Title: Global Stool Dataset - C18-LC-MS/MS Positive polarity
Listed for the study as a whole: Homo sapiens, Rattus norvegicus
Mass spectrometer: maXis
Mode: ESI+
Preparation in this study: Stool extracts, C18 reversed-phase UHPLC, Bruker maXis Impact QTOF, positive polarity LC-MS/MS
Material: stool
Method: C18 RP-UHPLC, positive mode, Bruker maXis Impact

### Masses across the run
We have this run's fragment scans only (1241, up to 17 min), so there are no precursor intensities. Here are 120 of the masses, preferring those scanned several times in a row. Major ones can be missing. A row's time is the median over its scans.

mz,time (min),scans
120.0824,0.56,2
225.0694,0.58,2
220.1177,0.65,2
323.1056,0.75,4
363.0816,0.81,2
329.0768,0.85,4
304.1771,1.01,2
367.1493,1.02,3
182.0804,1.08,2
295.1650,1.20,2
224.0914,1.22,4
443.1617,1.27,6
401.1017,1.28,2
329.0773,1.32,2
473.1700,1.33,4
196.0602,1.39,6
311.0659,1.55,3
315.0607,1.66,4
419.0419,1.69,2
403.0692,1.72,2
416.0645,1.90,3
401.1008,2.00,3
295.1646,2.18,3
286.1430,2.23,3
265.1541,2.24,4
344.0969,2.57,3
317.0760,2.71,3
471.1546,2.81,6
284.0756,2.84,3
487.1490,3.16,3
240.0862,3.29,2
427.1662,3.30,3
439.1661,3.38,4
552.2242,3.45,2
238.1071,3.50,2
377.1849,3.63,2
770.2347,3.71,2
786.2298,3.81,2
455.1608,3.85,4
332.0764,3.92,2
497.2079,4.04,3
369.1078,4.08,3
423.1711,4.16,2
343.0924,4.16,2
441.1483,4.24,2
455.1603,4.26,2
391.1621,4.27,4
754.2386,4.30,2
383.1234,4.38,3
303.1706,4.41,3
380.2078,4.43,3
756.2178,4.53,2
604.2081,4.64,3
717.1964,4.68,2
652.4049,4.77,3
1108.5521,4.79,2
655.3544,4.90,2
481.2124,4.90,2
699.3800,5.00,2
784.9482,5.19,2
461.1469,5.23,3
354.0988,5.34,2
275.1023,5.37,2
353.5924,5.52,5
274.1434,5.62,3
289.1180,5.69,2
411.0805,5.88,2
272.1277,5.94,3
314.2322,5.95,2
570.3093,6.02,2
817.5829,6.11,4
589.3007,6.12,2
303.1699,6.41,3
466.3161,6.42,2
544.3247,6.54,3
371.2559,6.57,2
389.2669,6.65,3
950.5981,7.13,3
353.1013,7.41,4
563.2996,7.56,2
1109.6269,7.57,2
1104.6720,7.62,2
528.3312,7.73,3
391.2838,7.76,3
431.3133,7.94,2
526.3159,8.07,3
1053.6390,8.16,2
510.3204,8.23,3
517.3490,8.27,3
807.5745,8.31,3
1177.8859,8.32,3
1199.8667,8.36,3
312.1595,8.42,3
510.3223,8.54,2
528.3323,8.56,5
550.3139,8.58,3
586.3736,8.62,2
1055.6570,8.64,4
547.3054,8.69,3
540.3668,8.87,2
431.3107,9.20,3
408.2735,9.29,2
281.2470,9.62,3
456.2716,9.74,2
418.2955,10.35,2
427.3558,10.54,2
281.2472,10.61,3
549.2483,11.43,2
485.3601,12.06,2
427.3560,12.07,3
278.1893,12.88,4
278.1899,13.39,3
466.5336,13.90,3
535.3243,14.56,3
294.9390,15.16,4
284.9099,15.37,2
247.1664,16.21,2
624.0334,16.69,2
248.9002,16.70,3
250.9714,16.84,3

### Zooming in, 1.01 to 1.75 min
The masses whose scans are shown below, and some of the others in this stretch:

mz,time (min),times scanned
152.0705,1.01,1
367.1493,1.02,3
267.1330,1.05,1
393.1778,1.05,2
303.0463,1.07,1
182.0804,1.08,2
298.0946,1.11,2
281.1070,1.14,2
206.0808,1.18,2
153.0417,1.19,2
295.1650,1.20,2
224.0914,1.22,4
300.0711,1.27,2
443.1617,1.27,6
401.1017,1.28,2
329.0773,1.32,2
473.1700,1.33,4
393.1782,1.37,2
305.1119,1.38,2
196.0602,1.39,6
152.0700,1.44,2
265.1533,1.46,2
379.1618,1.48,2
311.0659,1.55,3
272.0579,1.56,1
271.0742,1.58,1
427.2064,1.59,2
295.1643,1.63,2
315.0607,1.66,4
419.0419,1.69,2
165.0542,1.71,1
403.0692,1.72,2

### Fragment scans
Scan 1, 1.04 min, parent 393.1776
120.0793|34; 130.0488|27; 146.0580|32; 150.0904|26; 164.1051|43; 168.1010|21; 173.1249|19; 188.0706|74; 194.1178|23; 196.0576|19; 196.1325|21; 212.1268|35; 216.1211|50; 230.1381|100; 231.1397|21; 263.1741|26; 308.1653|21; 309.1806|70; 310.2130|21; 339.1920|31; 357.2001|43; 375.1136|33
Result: Ion formula probably C21H26N2NaO4+.
Peaks:
- 308.1653 C20H22NO2+ (CH4NNaO2 lost)
- 263.1741 C15H23N2O2+
- 230.1381 C11H20NO4+
- 216.1211 C8H19NNaO4+
- 212.1268 C11H18NO3+
- 196.1325 C11H18NO2+
- 196.0576 C7H11NNaO4+
- 194.1178 C11H16NO2+
- 188.0706 C11H10NO2+
- 168.1010 C9H14NO2+
- 164.1051 C8H15NNaO+
- 150.0904 C9H12NO+
- 146.0580 C7H9NNaO+
- 130.0488 C5H8NO3+

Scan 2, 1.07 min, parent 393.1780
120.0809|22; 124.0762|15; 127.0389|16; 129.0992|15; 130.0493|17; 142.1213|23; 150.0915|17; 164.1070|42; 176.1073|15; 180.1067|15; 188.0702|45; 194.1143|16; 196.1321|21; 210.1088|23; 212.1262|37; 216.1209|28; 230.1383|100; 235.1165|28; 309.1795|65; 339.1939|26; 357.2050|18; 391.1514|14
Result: Fragments with one fitting formula: 164.1070 C10H14NO+, 150.0915 C9H12NO+, 130.0493 C5H8NO3+, 127.0389 C6H7O3+, 124.0762 C7H10NO+, 120.0809 C8H10N+. Possible markers: 120.0809 (phenylalanine immonium). No formula scored well. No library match.

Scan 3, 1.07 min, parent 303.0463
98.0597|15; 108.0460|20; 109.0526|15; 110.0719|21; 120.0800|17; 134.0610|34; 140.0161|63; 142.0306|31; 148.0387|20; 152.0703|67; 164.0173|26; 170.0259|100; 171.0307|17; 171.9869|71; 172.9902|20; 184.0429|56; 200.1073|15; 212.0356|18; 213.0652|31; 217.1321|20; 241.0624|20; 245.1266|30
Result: Ion formula probably C11H15N2O4S2+.
Peaks:
- 241.0624 C10H13N2O3S+ (CH2OS lost)
- 184.0429 C8H10NO2S+
- 170.0259 C7H8NO2S+
- 152.0703 C8H10NO2+
- 148.0387 C8H6NO2+
- 140.0161 C6H6NOS+
- 120.0800 C8H10N+
- 109.0526 C6H7NO+•
- 98.0597 C5H8NO+

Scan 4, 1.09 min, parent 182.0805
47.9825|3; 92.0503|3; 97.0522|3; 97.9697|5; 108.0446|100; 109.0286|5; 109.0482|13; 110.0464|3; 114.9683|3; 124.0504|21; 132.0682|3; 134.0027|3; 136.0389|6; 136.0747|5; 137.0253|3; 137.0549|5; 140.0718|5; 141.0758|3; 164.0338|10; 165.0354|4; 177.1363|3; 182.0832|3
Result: C9H12NO3+; most likely C9H11NO3 as [M+H]+. No structure assigned.
Peaks:
- 136.0747 C8H10NO+ (CH2O2 lost)
- 136.0389 C7H6NO2+ (C2H6O lost)
- 109.0286 C6H5O2+ (C3H7NO lost)
- 108.0446 C6H6NO+ (C3H6O2 lost)

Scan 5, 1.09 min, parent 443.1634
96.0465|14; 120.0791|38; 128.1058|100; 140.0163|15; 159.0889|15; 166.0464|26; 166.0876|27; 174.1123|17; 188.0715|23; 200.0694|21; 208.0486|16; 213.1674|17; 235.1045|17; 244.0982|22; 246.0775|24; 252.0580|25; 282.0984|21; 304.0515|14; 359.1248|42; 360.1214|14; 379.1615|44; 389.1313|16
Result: Neutral losses: 3 H2O to 389.1313. Fragments with one fitting formula: 174.1123 C8H16NO3+. No formula scored well. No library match.

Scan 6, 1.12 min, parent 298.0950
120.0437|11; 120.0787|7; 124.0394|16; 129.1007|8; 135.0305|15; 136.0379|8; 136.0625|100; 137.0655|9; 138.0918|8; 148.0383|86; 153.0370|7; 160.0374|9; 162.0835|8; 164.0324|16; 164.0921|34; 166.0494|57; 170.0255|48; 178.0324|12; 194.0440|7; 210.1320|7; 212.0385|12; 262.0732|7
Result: Ion formula probably C11H16N5O3S+. A better scan would help confirm this.
Peaks:
- 178.0324 C9H8NOS+
- 170.0255 C5H6N4OS+•
- 166.0494 C8H8NO3+
- 164.0921 C7H10N5+
- 164.0324 C6H4N4O2+•
- 153.0370 C8H9OS+
- 148.0383 C8H6NO2+
- 138.0918 C8H12NO+
- 136.0625 C7H8N2O+•
- 135.0305 C5H3N4O+
- 124.0394 C6H6NO2+
- 120.0437 C7H6NO+

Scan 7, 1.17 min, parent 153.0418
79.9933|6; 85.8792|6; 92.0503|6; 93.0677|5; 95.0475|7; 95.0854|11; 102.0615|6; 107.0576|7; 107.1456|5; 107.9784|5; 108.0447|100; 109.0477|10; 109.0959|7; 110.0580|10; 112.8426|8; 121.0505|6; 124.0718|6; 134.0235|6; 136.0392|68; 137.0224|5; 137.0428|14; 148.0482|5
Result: Fragments with one fitting formula: 108.0447 C6H6NO+. No formula scored well. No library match.

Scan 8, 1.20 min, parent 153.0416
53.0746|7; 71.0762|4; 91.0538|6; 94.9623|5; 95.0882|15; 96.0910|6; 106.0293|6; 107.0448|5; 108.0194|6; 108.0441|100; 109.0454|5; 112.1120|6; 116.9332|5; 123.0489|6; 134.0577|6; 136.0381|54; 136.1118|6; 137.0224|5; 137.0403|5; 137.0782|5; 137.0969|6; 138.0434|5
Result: No formula scored well. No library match.

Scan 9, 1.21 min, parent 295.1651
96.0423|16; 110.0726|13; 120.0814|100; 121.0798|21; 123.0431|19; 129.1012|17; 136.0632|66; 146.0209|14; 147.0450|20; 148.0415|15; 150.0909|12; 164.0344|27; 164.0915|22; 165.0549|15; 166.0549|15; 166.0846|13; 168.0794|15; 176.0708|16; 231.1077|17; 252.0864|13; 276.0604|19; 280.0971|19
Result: C15H23N2O4+; most likely C15H22N2O4 as [M+H]+. No structure assigned. A better scan would help confirm this.
Peaks:
- 176.0708 C10H10NO2+
- 168.0794 C12H10N+
- 165.0549 C9H9O3+
- 164.0915 C6H14NO4+
- 164.0344 C8H6NO3+
- 150.0909 C9H12NO+
- 136.0632 C7H8N2O+•
- 129.1012 C6H13N2O+
- 123.0431 C7H7O2+
- 120.0814 C8H10N+

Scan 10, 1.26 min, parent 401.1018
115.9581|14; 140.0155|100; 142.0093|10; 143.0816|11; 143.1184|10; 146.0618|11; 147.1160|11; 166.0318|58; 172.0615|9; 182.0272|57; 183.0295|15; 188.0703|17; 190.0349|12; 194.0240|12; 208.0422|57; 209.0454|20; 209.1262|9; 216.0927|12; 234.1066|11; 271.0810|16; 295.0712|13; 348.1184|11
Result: Fragments with one fitting formula: 147.1160 C11H15+, 143.1184 C7H15N2O+. Ranked ion formulas (unconfirmed): C17H17N6O4S+ 0.17. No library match.

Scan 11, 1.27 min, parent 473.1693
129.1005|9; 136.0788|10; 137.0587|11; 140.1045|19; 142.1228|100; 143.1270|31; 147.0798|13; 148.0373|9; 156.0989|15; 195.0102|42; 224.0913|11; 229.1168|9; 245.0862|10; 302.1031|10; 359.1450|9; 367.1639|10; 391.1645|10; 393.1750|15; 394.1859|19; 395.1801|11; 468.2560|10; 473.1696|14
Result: Fragments with one fitting formula: 142.1228 C8H16NO+. No formula scored well. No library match.

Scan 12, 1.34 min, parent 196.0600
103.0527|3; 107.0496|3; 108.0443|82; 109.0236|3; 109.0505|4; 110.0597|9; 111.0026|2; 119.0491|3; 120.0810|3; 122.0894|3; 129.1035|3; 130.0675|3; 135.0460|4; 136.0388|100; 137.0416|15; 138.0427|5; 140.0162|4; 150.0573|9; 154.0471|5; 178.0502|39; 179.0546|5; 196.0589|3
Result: Likely N-Acetyl Mesalazine, CC(=O)Nc1ccc(O)c(C(=O)O)c1 (C9H9NO4, [M+H]+). Likely class: Benzene and substituted derivatives.
Ranked candidates for C9H9NO4 [M+H]+:
- N-Acetyl Mesalazine, CC(=O)Nc1ccc(O)c(C(=O)O)c1, p=0.84
- other, p=0.16
Peaks:
- 196.0589 C9H10NO4+ precursor
- 178.0502 C9H8NO3+ (H2O lost)
- 136.0388 C7H6NO2+ (C2H4O2 lost)
- 110.0597 C6H8NO+ (C3H2O3 lost)
- 108.0443 C6H6NO+ (C3H4O3 lost)

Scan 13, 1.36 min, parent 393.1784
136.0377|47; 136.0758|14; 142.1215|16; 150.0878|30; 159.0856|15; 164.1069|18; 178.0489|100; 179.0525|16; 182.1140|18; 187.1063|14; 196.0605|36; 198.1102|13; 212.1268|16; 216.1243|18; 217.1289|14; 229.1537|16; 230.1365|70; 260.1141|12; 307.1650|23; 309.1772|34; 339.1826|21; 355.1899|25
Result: Fragments with one fitting formula: 164.1069 C10H14NO+, 136.0758 C8H10NO+. No formula scored well. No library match.

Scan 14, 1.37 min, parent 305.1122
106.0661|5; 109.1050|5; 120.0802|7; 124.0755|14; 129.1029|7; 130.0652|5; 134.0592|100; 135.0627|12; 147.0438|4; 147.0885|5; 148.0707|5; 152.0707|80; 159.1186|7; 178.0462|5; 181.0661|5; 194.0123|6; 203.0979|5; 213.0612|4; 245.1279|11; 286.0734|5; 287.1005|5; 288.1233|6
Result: C15H17N2O5+; most likely C15H16N2O5 as [M+H]+. No structure assigned.
Peaks:
- 287.1005 C15H15N2O4+ (H2O lost)
- 152.0707 C8H10NO2+
- 147.0438 C9H7O2+
- 134.0592 C8H8NO+
- 130.0652 C9H8N+
- 124.0755 C7H10NO+
- 120.0802 C8H10N+

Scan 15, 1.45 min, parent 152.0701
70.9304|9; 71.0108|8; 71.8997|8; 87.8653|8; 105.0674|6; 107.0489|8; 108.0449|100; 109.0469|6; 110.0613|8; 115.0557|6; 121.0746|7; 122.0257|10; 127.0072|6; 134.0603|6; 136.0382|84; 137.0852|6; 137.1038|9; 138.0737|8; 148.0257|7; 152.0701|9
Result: C8H10NO2+; most likely C8H9NO2 as [M+H]+. No structure assigned. A better scan would help confirm this.
Peaks:
- 152.0701 C8H10NO2+ precursor
- 136.0382 C7H6NO2+ (CH4 lost)
- 134.0603 C8H8NO+ (H2O lost)
- 108.0449 C6H6NO+ (C2H4O lost)
- 107.0489 C7H7O+ (CH3NO lost)

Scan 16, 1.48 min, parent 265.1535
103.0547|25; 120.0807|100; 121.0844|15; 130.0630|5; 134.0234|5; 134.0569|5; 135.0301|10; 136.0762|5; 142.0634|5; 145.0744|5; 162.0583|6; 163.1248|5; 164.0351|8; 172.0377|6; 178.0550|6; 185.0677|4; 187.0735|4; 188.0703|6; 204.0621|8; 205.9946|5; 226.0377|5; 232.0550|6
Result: Tentatively Phenylalanylvaline, CC(C)C(NC(=O)C(N)Cc1ccccc1)C(=O)O or a related isomer (C14H20N2O3, [M+H]+). Likely class: Carboxylic acids and derivatives.
Ranked candidates for C14H20N2O3 [M+H]+:
- Phenylalanylvaline, CC(C)C(NC(=O)C(N)Cc1ccccc1)C(=O)O, p=0.20
- other, p=0.80
Peaks:
- 188.0703 C11H10NO2+
- 136.0762 C8H10NO+
- 134.0234 C7H4NO2+
- 120.0807 C8H10N+
- 103.0547 C8H7+

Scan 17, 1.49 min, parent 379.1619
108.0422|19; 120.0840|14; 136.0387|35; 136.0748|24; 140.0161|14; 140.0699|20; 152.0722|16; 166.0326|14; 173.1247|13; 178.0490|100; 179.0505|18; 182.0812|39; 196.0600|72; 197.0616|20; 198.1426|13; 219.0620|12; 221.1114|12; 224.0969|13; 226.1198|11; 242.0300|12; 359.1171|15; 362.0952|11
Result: No formula scored well. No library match.

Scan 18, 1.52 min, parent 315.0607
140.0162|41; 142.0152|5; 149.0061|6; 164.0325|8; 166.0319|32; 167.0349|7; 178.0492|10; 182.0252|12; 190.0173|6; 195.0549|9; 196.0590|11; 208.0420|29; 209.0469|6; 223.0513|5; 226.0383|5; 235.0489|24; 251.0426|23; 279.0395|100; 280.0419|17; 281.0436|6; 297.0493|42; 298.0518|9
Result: C15H11N2O6+; most likely C15H10N2O6 as [M+H]+. No structure assigned. A better scan would help confirm this.
Peaks:
- 297.0493 C15H9N2O5+ (H2O lost)
- 251.0426 C11H9NO6+•
- 195.0549 C12H7N2O+
- 178.0492 C9H8NO3+

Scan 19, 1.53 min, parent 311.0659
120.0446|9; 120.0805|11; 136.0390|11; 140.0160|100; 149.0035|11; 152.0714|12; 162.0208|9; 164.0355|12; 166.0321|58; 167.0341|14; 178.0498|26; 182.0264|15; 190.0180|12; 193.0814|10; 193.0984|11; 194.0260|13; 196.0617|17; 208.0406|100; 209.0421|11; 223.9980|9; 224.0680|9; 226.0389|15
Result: No formula scored well. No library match.

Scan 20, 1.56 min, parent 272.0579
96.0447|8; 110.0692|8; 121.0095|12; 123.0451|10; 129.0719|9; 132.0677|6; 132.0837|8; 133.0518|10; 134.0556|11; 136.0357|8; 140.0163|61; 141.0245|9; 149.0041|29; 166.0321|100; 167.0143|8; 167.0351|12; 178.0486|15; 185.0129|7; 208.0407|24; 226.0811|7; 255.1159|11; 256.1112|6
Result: Neutral losses: CH2O2 + H2O to 208.0407, C5H8O4 to 140.0163. Fragments with one fitting formula: 96.0447 C5H6NO+. No formula scored well. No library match.

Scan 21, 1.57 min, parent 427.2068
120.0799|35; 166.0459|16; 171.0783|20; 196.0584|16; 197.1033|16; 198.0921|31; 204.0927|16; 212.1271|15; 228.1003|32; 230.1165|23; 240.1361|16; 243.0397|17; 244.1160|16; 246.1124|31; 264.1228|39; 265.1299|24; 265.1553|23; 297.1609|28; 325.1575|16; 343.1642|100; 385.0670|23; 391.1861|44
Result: Ion formula probably C20H31N2O8+. A better scan would help confirm this.
Peaks:
- 391.1861 C20H27N2O6+ (2 H2O lost)
- 343.1642 C19H23N2O4+
- 265.1553 C14H21N2O3+
- 265.1299 C14H19NO4+•
- 264.1228 C14H18NO4+
- 246.1124 C14H16NO3+
- 244.1160 C11H18NO5+
- 240.1361 C13H20O4+•
- 230.1165 C14H16NO2+
- 228.1003 C14H14NO2+
- 212.1271 C11H18NO3+
- 204.0927 C16H12+•
- 197.1033 C10H15NO3+•
- 120.0799 C8H10N+

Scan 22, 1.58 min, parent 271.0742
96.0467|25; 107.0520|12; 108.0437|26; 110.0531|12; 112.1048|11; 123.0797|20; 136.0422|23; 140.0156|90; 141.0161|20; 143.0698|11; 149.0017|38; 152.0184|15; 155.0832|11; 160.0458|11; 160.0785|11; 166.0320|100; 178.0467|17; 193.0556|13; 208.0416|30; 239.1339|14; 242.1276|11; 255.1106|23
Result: C11H15N2O4S+; most likely C11H14N2O4S as [M+H]+. No structure assigned.
Peaks:
- 208.0416 C10H10NO2S+ (CH5NO2 lost)
- 193.0556 C10H11NOS+•
- 166.0320 C8H8NOS+
- 149.0017 C3H5N2O3S+
- 143.0698 C7H11O3+
- 140.0156 C6H6NOS+
- 136.0422 C4H10NO2S+
- 123.0797 C8H11O+
- 108.0437 C6H6NO+
- 107.0520 C4H11OS+

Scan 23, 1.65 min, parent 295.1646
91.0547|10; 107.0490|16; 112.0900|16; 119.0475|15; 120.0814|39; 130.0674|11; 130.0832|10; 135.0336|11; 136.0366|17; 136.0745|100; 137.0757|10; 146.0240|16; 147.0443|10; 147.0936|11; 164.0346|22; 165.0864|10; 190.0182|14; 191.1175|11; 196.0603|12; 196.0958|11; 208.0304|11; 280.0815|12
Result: Tentatively H-Leu-Tyr-OH, CC(C)CC(N)C(=O)NC(Cc1ccc(O)cc1)C(=O)O or a related isomer (C15H22N2O4, [M+H]+). Likely class: Carboxylic acids and derivatives.
Peaks:
- 196.0958 C10H14NO3+ (C5H9NO lost)
- 196.0603 C9H10NO4+ (C6H13N lost)
- 191.1175 C11H15N2O+
- 165.0864 C5H13N2O4+
- 164.0346 C8H6NO3+
- 147.0443 C9H7O2+
- 136.0745 C8H10NO+
- 120.0814 C8H10N+
- 107.0490 C7H7O+
- 91.0547 C7H7+

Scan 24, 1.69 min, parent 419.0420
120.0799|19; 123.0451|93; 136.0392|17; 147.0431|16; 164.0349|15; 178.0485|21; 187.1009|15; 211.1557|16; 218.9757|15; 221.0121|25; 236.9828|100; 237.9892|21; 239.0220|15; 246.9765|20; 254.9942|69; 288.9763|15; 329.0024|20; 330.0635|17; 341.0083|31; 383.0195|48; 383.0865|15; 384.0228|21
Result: Neutral losses: 2 H2O to 383.0195. Fragments with one fitting formula: 120.0799 C8H10N+. Possible markers: 120.0799 (phenylalanine immonium). No formula scored well. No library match.

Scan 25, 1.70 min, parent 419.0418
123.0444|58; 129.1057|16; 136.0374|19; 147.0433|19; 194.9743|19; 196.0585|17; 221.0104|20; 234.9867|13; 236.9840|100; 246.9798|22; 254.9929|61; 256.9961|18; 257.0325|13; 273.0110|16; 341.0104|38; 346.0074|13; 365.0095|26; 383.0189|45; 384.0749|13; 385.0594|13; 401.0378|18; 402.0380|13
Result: Neutral losses: 2 H2O to 383.0189, 3 H2O to 365.0095. Fragments with one fitting formula: 123.0444 C7H7O2+. No formula scored well. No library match.

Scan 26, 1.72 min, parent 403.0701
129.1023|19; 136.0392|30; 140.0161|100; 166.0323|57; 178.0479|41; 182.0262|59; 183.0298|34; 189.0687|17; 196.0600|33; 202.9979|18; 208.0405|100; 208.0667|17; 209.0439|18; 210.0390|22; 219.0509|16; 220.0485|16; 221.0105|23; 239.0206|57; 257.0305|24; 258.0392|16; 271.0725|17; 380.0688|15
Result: Fragments with one fitting formula: 129.1023 C6H13N2O+. Ranked ion formulas (unconfirmed): C17H15N4O6S+ 0.30. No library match.

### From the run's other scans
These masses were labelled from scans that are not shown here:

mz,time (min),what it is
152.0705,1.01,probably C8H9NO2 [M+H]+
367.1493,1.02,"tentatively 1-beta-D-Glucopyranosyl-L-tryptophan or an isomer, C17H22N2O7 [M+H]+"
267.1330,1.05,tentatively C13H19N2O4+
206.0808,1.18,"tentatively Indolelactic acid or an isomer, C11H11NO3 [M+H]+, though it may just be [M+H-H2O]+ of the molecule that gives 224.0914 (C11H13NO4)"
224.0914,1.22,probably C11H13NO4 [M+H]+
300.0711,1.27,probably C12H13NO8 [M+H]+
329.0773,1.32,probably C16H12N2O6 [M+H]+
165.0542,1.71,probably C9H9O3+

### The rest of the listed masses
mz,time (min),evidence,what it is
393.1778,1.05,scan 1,tentatively C21H26N2NaO4+
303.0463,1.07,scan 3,tentatively C11H15N2O4S2+
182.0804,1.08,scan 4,probably C9H11NO3 [M+H]+
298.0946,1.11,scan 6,tentatively C11H16N5O3S+
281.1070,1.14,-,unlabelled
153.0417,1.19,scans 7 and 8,unlabelled
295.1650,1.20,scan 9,probably C15H22N2O4 [M+H]+
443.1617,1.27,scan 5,unlabelled
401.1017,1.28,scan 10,unlabelled
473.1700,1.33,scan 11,unlabelled
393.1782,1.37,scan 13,unlabelled
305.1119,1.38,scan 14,probably C15H16N2O5 [M+H]+
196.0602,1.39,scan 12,"likely N-Acetyl Mesalazine, C9H9NO4 [M+H]+"
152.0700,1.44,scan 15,probably C8H9NO2 [M+H]+
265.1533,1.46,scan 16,"tentatively Phenylalanylvaline or an isomer, C14H20N2O3 [M+H]+"
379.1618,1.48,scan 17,unlabelled
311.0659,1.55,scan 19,unlabelled
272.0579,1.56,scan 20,unlabelled
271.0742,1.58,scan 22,probably C11H14N2O4S [M+H]+
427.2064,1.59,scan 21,tentatively C20H31N2O8+
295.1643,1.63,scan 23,"tentatively H-Leu-Tyr-OH or an isomer, C15H22N2O4 [M+H]+"
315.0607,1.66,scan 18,probably C15H10N2O6 [M+H]+
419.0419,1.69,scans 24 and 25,unlabelled
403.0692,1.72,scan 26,unlabelled